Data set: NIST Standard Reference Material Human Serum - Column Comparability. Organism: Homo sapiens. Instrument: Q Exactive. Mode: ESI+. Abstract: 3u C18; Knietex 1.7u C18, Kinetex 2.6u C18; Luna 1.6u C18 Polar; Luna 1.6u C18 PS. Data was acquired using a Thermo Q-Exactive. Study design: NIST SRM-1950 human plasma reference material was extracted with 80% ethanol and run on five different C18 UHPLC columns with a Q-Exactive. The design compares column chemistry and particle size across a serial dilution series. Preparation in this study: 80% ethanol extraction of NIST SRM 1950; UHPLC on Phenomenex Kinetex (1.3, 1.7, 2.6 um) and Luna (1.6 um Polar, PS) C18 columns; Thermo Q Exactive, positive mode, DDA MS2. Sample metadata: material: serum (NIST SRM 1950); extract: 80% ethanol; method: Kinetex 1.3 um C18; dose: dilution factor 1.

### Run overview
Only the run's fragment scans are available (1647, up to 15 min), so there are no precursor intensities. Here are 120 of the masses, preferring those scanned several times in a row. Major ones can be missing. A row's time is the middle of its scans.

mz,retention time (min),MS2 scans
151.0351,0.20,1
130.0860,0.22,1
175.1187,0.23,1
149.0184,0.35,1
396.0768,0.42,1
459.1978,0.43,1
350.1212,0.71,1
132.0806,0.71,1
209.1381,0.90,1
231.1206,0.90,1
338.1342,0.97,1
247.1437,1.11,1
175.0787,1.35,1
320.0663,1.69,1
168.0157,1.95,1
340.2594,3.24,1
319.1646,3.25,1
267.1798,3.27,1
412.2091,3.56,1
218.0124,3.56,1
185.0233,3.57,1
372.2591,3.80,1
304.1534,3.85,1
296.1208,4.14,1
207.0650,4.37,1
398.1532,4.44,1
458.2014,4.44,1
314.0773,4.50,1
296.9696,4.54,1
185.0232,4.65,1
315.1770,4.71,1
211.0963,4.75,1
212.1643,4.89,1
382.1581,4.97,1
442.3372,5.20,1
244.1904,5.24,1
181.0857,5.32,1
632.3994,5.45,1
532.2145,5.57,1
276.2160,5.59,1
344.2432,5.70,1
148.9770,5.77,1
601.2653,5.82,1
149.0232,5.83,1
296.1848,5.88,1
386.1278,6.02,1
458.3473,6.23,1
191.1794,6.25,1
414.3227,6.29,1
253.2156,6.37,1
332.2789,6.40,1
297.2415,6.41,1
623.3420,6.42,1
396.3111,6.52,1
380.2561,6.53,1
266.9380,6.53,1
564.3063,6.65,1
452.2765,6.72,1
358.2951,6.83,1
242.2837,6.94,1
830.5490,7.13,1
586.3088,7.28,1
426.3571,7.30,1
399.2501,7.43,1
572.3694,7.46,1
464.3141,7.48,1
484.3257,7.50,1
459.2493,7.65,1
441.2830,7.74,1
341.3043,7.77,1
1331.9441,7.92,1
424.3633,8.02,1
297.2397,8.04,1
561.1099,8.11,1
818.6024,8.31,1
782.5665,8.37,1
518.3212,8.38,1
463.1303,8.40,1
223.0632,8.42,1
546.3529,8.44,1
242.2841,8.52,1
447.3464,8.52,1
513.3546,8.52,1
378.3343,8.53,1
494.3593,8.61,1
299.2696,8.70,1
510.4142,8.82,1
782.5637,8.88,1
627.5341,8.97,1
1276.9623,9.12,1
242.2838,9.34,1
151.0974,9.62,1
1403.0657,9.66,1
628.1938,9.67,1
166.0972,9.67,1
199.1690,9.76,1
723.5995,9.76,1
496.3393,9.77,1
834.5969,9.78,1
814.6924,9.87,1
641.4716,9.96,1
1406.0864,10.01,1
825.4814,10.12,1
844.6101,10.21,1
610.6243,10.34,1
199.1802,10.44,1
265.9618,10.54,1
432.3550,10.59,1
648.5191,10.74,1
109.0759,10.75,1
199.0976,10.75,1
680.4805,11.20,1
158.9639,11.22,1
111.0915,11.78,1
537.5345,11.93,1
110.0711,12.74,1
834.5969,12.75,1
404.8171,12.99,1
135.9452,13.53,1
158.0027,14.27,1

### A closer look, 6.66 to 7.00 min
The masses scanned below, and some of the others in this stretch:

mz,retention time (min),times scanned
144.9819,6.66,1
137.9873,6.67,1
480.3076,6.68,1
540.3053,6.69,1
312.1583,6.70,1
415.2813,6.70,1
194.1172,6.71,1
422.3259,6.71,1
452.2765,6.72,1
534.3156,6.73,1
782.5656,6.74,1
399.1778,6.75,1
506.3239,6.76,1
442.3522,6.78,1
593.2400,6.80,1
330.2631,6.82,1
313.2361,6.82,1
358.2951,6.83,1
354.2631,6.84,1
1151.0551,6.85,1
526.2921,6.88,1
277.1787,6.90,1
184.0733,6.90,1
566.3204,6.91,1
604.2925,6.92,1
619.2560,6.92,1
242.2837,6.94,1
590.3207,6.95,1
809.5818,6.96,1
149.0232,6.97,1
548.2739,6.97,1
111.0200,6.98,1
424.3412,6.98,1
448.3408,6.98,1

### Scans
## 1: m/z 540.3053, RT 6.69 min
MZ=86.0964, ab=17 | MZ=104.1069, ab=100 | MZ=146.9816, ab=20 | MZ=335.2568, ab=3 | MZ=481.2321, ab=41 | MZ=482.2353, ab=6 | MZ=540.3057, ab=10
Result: Likely formula C26H48NO7P ([M+Na]+, ion C26H48NNaO7P+). Class: Glycerophospholipids.
Assigned peaks:
m/z 540.3057 precursor
m/z 481.2321 C23H39NaO7P+ (loss of C3H9N)
m/z 146.9816 C2H5NaO4P+
m/z 104.1069 C5H14NO+
m/z 86.0964 C5H12N+

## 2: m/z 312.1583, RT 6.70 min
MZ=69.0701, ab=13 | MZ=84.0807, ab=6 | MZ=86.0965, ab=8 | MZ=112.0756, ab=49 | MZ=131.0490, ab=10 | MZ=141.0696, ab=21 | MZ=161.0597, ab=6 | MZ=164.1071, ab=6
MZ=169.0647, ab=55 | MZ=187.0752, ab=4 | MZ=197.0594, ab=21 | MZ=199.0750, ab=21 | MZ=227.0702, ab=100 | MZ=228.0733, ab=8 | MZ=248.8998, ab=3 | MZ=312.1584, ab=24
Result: [M+H]+ of C19H21NO3, probably Piperettine, O=C(C=CC=CC=Cc1ccc2c(c1)OCO2)N1CCCCC1. Class: Benzodioxoles.
Chance of each structure for C19H21NO3 [M+H]+:
Piperettine, O=C(C=CC=CC=Cc1ccc2c(c1)OCO2)N1CCCCC1, p=72%
none of these, p=28%
Assigned peaks:
m/z 312.1584 precursor
m/z 227.0702 C14H11O3+ (*C(=O)C=CC=CC=Cc1ccc2c(c1)OCO2)
m/z 199.0750 C13H11O2+ (*C=CC=CC=Cc1ccc2c(c1)OCO2)
m/z 197.0594 C13H9O2+
m/z 169.0647 C12H9O+
m/z 164.1071 C10H14NO+ (*C=CC=CC(=O)N1CCCCC1)
m/z 161.0597 C10H9O2+
m/z 141.0696 C11H9+
m/z 131.0490 C9H7O+
m/z 112.0756 C6H10NO+ (*C(=O)N1CCCCC1)
m/z 86.0965 C5H12N+ (*N1CCCCC1)
m/z 84.0807 C5H10N+ tetrahydropyridinium (piperidine type)
m/z 69.0701 C5H9+

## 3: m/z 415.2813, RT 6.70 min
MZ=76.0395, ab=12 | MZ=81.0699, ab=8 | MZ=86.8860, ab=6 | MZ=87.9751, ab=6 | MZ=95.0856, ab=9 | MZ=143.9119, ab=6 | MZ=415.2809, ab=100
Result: Ion formula probably C24H40NaO4+. This scan alone may not settle the call.

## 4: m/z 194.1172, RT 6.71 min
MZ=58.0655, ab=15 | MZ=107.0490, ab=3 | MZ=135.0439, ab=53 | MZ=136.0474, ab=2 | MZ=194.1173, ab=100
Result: Likely formula C11H16NO2 ([M]+, ion C11H16NO2+).
Chance of each structure for C11H16NO2 [M]+:
(4-carboxyphenyl)methyl-trimethylazanium, C[N+](C)(C)Cc1ccc(C(=O)O)cc1, p=56%
(3-carboxyphenyl)methyl-trimethylazanium, C[N+](C)(C)Cc1cccc(C(=O)O)c1, p=6%
none of these, p=38%
Assigned peaks:
m/z 194.1173 precursor
m/z 135.0439 C8H7O2+ (loss of C3H9N)
m/z 107.0490 C7H7O+ (loss of C4H9NO)
m/z 58.0655 C3H8N+

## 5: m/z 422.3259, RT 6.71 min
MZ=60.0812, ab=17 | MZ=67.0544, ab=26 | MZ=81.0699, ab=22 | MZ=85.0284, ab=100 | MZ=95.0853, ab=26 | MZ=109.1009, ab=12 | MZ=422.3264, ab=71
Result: Composition C25H44NO4+; not identified further. Class: Fatty Acyls.
Assigned peaks:
m/z 422.3264 precursor
m/z 109.1009 C8H13+
m/z 95.0853 C7H11+
m/z 85.0284 C4H5O2+
m/z 81.0699 C6H9+
m/z 67.0544 C5H7+
m/z 60.0812 C3H10N+

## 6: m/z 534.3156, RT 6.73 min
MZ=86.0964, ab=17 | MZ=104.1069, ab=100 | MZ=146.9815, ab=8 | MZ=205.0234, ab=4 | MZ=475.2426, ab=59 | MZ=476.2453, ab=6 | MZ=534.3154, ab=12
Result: A weak lead: LPC 16:0;O, C24H50NO8P, [M+Na]+.
Assigned peaks:
m/z 534.3154 precursor
m/z 475.2426 C21H41NaO8P+ (loss of C3H9N)
m/z 146.9815 C2H5NaO4P+
m/z 104.1069 C5H14NO+
m/z 86.0964 C5H12N+

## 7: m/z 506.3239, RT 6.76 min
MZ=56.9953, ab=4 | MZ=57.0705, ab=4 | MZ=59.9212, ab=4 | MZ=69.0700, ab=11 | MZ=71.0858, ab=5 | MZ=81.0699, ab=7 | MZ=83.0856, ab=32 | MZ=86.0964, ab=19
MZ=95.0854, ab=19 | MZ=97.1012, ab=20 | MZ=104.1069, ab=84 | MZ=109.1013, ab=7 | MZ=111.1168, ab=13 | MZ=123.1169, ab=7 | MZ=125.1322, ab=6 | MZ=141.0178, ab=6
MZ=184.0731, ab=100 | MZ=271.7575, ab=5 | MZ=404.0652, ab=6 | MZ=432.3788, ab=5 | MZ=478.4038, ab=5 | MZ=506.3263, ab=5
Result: Fragments are those of a lysophosphatidylcholine. Mass fits LPC 17:2, C25H48NO7P, as [M+H]+. The chain is known only by its carbons and double bonds.
Assigned peaks:
m/z 506.3263 precursor
m/z 184.0731 C5H15NO4P+
m/z 141.0178 C6H5O4+
m/z 125.1322 C9H17+
m/z 123.1169 C9H15+
m/z 111.1168 C8H15+
m/z 109.1013 C8H13+
m/z 104.1069 C5H14NO+
m/z 97.1012 C7H13+
m/z 95.0854 C7H11+
m/z 86.0964 C5H12N+
m/z 83.0856 C6H11+
m/z 81.0699 C6H9+
m/z 71.0858 C5H11+
m/z 69.0700 C5H9+
m/z 57.0705 C4H9+

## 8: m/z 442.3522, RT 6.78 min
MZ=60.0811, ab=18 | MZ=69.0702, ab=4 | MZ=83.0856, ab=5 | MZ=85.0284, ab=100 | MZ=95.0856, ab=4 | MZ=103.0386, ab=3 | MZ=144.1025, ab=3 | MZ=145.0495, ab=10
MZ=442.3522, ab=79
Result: Level 3: CAR 18:1;O | C25H47NO5 | [M+H]+. Only the carbons, unsaturation and extra oxygens of the chain are known.
Assigned peaks:
m/z 442.3522 precursor
m/z 145.0495 C6H9O4+
m/z 95.0856 C7H11+
m/z 85.0284 C4H5O2+
m/z 83.0856 C6H11+
m/z 69.0702 C5H9+
m/z 60.0811 C3H10N+

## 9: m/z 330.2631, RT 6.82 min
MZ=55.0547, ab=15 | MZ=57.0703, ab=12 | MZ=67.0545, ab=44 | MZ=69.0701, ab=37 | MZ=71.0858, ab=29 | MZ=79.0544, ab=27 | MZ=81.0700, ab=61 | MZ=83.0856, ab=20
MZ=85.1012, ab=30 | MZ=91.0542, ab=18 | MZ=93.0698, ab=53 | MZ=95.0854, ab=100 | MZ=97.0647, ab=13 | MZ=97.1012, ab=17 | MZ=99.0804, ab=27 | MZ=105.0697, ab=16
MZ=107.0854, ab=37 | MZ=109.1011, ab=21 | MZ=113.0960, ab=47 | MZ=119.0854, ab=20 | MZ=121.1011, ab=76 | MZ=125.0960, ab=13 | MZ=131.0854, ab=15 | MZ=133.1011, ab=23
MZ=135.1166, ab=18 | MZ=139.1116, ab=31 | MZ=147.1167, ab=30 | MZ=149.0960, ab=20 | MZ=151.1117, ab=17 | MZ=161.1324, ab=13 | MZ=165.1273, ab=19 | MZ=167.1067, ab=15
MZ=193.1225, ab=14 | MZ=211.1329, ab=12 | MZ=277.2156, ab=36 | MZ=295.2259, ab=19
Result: Tentatively CCCCCC1OC1CC1OC1CCCCCCCC(=O)O or a related isomer (C18H32O4, [M+NH4]+).
Chance of each structure for C18H32O4 [M+NH4]+:
CCCCCC1OC1CC1OC1CCCCCCCC(=O)O, p=41%
none of these, p=59%
Assigned peaks:
m/z 295.2259 C18H31O3+ (loss of H2O + NH3)
m/z 277.2156 C18H29O2+ (loss of 2 H2O + NH3)
m/z 167.1067 C10H15O2+
m/z 165.1273 C11H17O+
m/z 161.1324 C12H17+
m/z 151.1117 C10H15O+
m/z 149.0960 C10H13O+
m/z 147.1167 C11H15+
m/z 139.1116 C9H15O+
m/z 135.1166 C10H15+
m/z 133.1011 C10H13+
m/z 131.0854 C10H11+
m/z 125.0960 C8H13O+
m/z 121.1011 C9H13+
m/z 119.0854 C9H11+
m/z 113.0960 C7H13O+
m/z 109.1011 C8H13+
m/z 107.0854 C8H11+
m/z 105.0697 C8H9+
m/z 99.0804 C6H11O+
m/z 97.1012 C7H13+
m/z 97.0647 C6H9O+
m/z 95.0854 C7H11+
m/z 93.0698 C7H9+
m/z 91.0542 C7H7+
m/z 85.1012 C6H13+
m/z 83.0856 C6H11+
m/z 81.0700 C6H9+
m/z 79.0544 C6H7+
m/z 71.0858 C5H11+
m/z 69.0701 C5H9+
m/z 67.0545 C5H7+
m/z 57.0703 C4H9+
m/z 55.0547 C4H7+

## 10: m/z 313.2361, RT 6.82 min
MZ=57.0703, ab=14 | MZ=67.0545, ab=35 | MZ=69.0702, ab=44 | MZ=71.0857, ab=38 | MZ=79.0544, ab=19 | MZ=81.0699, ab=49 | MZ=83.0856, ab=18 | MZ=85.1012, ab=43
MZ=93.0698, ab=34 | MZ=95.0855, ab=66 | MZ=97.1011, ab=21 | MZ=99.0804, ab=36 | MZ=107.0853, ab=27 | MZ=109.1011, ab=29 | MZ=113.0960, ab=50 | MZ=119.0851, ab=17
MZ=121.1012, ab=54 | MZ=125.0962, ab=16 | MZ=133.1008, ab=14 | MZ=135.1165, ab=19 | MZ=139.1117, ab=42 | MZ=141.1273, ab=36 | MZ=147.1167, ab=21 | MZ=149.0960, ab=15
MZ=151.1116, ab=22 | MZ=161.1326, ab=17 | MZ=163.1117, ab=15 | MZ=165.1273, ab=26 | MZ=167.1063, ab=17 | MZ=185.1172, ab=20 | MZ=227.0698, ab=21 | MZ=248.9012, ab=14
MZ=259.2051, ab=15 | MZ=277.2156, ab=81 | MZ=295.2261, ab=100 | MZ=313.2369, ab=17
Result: Elutes with scan 9, and the two masses fit one molecule, C18H32O4, as [M+NH4]+ there and [M+H]+ here. So this ion is probably C18H33O4+.
Assigned peaks:
m/z 313.2369 precursor
m/z 295.2261 C18H31O3+ (loss of H2O)
m/z 277.2156 C18H29O2+ (loss of 2 H2O)
m/z 259.2051 C18H27O+ (loss of 3 H2O)
m/z 185.1172 C10H17O3+
m/z 167.1063 C10H15O2+
m/z 165.1273 C11H17O+
m/z 163.1117 C11H15O+
m/z 161.1326 C12H17+
m/z 151.1116 C10H15O+
m/z 149.0960 C10H13O+
m/z 147.1167 C11H15+
m/z 141.1273 C9H17O+
m/z 139.1117 C9H15O+
m/z 135.1165 C10H15+
m/z 133.1008 C10H13+
m/z 125.0962 C8H13O+
m/z 121.1012 C9H13+
m/z 119.0851 C9H11+
m/z 113.0960 C7H13O+
m/z 109.1011 C8H13+
m/z 107.0853 C8H11+
m/z 99.0804 C6H11O+
m/z 97.1011 C7H13+
m/z 95.0855 C7H11+
m/z 93.0698 C7H9+
m/z 85.1012 C6H13+
m/z 83.0856 C6H11+
m/z 81.0699 C6H9+
m/z 79.0544 C6H7+
m/z 71.0857 C5H11+
m/z 69.0702 C5H9+
m/z 67.0545 C5H7+
m/z 57.0703 C4H9+

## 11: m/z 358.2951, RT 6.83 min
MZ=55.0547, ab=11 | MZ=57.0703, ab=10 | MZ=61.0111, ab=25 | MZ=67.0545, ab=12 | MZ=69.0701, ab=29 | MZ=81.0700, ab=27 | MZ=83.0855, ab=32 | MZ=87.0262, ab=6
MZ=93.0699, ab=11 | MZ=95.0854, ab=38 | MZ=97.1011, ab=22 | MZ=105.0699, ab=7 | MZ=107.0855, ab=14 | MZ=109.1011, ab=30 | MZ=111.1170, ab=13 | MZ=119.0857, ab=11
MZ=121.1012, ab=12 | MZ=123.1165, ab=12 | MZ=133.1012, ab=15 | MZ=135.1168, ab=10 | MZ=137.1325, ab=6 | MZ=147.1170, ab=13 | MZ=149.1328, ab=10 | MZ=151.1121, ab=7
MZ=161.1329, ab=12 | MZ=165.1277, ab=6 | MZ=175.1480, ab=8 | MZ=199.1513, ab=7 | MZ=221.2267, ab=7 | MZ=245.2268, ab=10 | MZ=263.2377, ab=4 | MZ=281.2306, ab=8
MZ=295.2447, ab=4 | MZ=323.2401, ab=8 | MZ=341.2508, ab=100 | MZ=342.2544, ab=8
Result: Ion formula probably C20H40NO4+.
Assigned peaks:
m/z 245.2268 C18H29+
m/z 221.2267 C16H29+
m/z 175.1480 C13H19+
m/z 165.1277 C11H17O+
m/z 161.1329 C12H17+
m/z 151.1121 C10H15O+
m/z 149.1328 C11H17+
m/z 147.1170 C11H15+
m/z 137.1325 C10H17+
m/z 135.1168 C10H15+
m/z 133.1012 C10H13+
m/z 123.1165 C9H15+
m/z 121.1012 C9H13+
m/z 119.0857 C9H11+
m/z 111.1170 C8H15+
m/z 109.1011 C8H13+
m/z 107.0855 C8H11+
m/z 105.0699 C8H9+
m/z 97.1011 C7H13+
m/z 95.0854 C7H11+
m/z 93.0699 C7H9+
m/z 83.0855 C6H11+
m/z 81.0700 C6H9+
m/z 69.0701 C5H9+
m/z 67.0545 C5H7+
m/z 57.0703 C4H9+
m/z 55.0547 C4H7+

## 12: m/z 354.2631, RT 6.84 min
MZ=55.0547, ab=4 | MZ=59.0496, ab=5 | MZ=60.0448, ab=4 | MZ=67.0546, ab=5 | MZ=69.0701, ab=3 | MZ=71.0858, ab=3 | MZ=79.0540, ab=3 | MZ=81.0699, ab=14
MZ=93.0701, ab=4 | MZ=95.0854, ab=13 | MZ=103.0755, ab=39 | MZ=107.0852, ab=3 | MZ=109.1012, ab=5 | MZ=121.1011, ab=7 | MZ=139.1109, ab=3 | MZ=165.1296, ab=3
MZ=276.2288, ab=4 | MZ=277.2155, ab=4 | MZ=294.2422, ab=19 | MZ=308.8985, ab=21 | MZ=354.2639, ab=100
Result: Composition C20H36NO4+; not identified further.
Assigned peaks:
m/z 354.2639 precursor
m/z 294.2422 C18H32NO2+ (loss of C2H4O2)
m/z 277.2155 C18H29O2+ (loss of C2H7NO2)
m/z 139.1109 C9H15O+
m/z 121.1011 C9H13+
m/z 109.1012 C8H13+
m/z 107.0852 C8H11+
m/z 103.0755 C5H11O2+
m/z 95.0854 C7H11+
m/z 93.0701 C7H9+
m/z 81.0699 C6H9+
m/z 79.0540 C6H7+
m/z 71.0858 C5H11+
m/z 69.0701 C5H9+
m/z 67.0546 C5H7+
m/z 60.0448 C2H6NO+
m/z 59.0496 C3H7O+
m/z 55.0547 C4H7+

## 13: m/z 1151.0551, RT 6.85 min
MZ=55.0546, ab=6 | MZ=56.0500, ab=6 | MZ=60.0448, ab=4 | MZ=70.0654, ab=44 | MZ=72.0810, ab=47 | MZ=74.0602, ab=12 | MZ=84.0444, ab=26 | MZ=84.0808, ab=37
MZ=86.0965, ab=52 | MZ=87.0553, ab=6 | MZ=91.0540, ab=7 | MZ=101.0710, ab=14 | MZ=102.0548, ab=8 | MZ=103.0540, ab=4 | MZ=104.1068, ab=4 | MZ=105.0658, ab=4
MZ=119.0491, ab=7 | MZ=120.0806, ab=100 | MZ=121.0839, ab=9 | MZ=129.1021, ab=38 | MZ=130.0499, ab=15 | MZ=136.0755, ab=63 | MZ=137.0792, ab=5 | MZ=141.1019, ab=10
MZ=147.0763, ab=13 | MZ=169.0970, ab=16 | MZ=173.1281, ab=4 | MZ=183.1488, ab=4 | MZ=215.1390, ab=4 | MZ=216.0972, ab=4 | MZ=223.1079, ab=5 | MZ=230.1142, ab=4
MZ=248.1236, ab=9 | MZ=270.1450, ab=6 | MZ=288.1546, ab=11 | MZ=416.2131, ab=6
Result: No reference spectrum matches. No formula scored well. Low-mass fragments fit 169.0970 C8H13N2O2+, 147.0763 C5H11N2O3+, 136.0755 C8H10NO+, 130.0499 C5H8NO3+, 129.1021 C6H13N2O+, 120.0806 C8H10N+, 102.0548 C4H8NO2+, 101.0710 C4H9N2O+, 91.0540 C7H7+, 87.0553 C3H7N2O+, 86.0965 C5H12N+, 84.0808 C5H10N+, 84.0444 C4H6NO+, 74.0602 C3H8NO+, 72.0810 C4H10N+, 70.0654 C4H8N+, 56.0500 C3H6N+, 55.0546 C4H7+.

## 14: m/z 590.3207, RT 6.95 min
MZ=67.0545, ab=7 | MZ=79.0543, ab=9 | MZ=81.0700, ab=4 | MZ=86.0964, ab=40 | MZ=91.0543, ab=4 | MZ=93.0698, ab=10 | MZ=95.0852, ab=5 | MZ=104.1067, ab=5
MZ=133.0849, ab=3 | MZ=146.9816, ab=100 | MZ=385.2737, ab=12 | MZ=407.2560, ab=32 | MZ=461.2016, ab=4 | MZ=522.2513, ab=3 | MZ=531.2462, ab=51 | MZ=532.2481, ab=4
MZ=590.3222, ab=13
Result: A weak lead: LPC 22:6, C30H50NO7P, [M+Na]+.
Assigned peaks:
m/z 590.3222 precursor
m/z 531.2462 C27H41NaO7P+ (loss of C3H9N)
m/z 385.2737 C25H37O3+
m/z 146.9816 C2H5NaO4P+
m/z 104.1067 C5H14NO+
m/z 95.0852 C7H11+
m/z 93.0698 C7H9+
m/z 91.0543 C7H7+
m/z 86.0964 C5H12N+
m/z 81.0700 C6H9+
m/z 79.0543 C6H7+
m/z 67.0545 C5H7+

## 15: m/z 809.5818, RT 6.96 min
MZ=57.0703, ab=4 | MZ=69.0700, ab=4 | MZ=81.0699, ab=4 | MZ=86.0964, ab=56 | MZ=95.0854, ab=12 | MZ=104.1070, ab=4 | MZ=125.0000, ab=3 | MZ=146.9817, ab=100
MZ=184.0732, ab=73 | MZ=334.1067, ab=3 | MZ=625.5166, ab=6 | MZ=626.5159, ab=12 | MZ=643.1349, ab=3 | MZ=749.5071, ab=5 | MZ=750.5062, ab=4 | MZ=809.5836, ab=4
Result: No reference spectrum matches. No formula scored well. Low-mass fragments fit 95.0854 C7H11+, 86.0964 C5H12N+.

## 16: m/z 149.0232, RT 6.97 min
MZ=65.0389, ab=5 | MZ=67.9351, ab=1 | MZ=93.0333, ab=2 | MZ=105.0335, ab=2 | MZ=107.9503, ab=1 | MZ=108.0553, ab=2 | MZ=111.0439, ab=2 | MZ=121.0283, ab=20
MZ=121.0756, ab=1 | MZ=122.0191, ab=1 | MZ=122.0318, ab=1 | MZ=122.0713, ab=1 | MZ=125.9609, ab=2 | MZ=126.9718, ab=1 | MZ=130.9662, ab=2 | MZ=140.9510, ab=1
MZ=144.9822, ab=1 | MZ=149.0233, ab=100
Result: Composition C8H5O3+; not identified further.
Assigned peaks:
m/z 149.0233 precursor
m/z 121.0283 C7H5O2+ (loss of CO)
m/z 105.0335 C7H5O+ (loss of CO2)
m/z 93.0333 C6H5O+ (loss of C2O2)
m/z 65.0389 C5H5+ (loss of C3O3)

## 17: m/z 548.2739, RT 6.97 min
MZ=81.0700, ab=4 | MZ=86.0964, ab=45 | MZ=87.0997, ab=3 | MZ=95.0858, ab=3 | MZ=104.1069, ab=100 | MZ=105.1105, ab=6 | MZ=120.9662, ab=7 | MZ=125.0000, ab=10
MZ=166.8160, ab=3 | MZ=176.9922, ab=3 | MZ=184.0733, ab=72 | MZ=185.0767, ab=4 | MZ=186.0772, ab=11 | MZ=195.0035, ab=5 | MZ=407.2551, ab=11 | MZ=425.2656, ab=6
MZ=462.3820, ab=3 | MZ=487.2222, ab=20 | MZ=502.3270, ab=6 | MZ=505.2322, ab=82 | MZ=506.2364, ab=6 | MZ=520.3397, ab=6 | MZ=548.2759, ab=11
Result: Ion formula probably C27H44NNaO7P+.
Assigned peaks:
m/z 548.2759 precursor
m/z 505.2322 C25H39NaO7P+ (loss of C2H5N)
m/z 487.2222 C25H37NaO6P+ (loss of C2H7NO)
m/z 407.2551 C25H36NaO3+
m/z 195.0035 C3H9NaO6P+
m/z 104.1069 C5H14NO+
m/z 86.0964 C5H12N+
m/z 81.0700 C6H9+

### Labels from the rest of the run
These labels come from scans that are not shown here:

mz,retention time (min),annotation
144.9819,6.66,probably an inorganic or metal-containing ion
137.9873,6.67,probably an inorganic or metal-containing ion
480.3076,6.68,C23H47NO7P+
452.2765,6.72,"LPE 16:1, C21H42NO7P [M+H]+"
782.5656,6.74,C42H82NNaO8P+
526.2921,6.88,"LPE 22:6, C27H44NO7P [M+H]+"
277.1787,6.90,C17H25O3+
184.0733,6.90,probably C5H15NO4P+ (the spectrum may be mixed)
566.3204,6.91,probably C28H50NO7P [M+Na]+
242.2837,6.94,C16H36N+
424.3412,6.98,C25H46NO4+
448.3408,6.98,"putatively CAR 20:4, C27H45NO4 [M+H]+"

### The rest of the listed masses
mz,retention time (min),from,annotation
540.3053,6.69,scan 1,probably C26H48NO7P [M+Na]+
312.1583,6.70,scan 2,"likely Piperettine, C19H21NO3 [M+H]+"
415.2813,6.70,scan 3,tentatively C24H40NaO4+
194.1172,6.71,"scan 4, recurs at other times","probably C11H16NO2 [M]+ (perhaps background, or a peak's tail)"
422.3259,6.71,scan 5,C25H44NO4+
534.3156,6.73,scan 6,"tentatively LPC 16:0;O, C24H50NO8P [M+Na]+"
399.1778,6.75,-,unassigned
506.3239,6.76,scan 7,"LPC 17:2, C25H48NO7P [M+H]+"
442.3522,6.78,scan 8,"CAR 18:1;O, C25H47NO5 [M+H]+"
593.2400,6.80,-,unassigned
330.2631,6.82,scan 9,"tentatively CCCCCC1OC1CC1OC1CCCCCCCC(=O)O or an isomer, C18H32O4 [M+NH4]+"
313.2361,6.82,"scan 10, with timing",probably [M+H]+ of the molecule that gives 330.2631 (tentatively CCCCCC1OC1CC1OC1CCCCCCCC(=O)O or an isomer)
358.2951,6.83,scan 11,tentatively C20H40NO4+
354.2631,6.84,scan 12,C20H36NO4+
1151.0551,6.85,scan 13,unassigned
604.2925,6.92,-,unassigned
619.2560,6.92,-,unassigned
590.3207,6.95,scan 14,"tentatively LPC 22:6, C30H50NO7P [M+Na]+"
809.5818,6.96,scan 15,unassigned
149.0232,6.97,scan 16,C8H5O3+
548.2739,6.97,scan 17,tentatively C27H44NNaO7P+
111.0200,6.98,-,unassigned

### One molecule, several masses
- At 6.82 min, 2 masses probably come from one molecule, tentatively CCCCCC1OC1CC1OC1CCCCCCCC(=O)O or an isomer (C18H32O4): 330.2631 [M+NH4]+ and 313.2361 [M+H]+.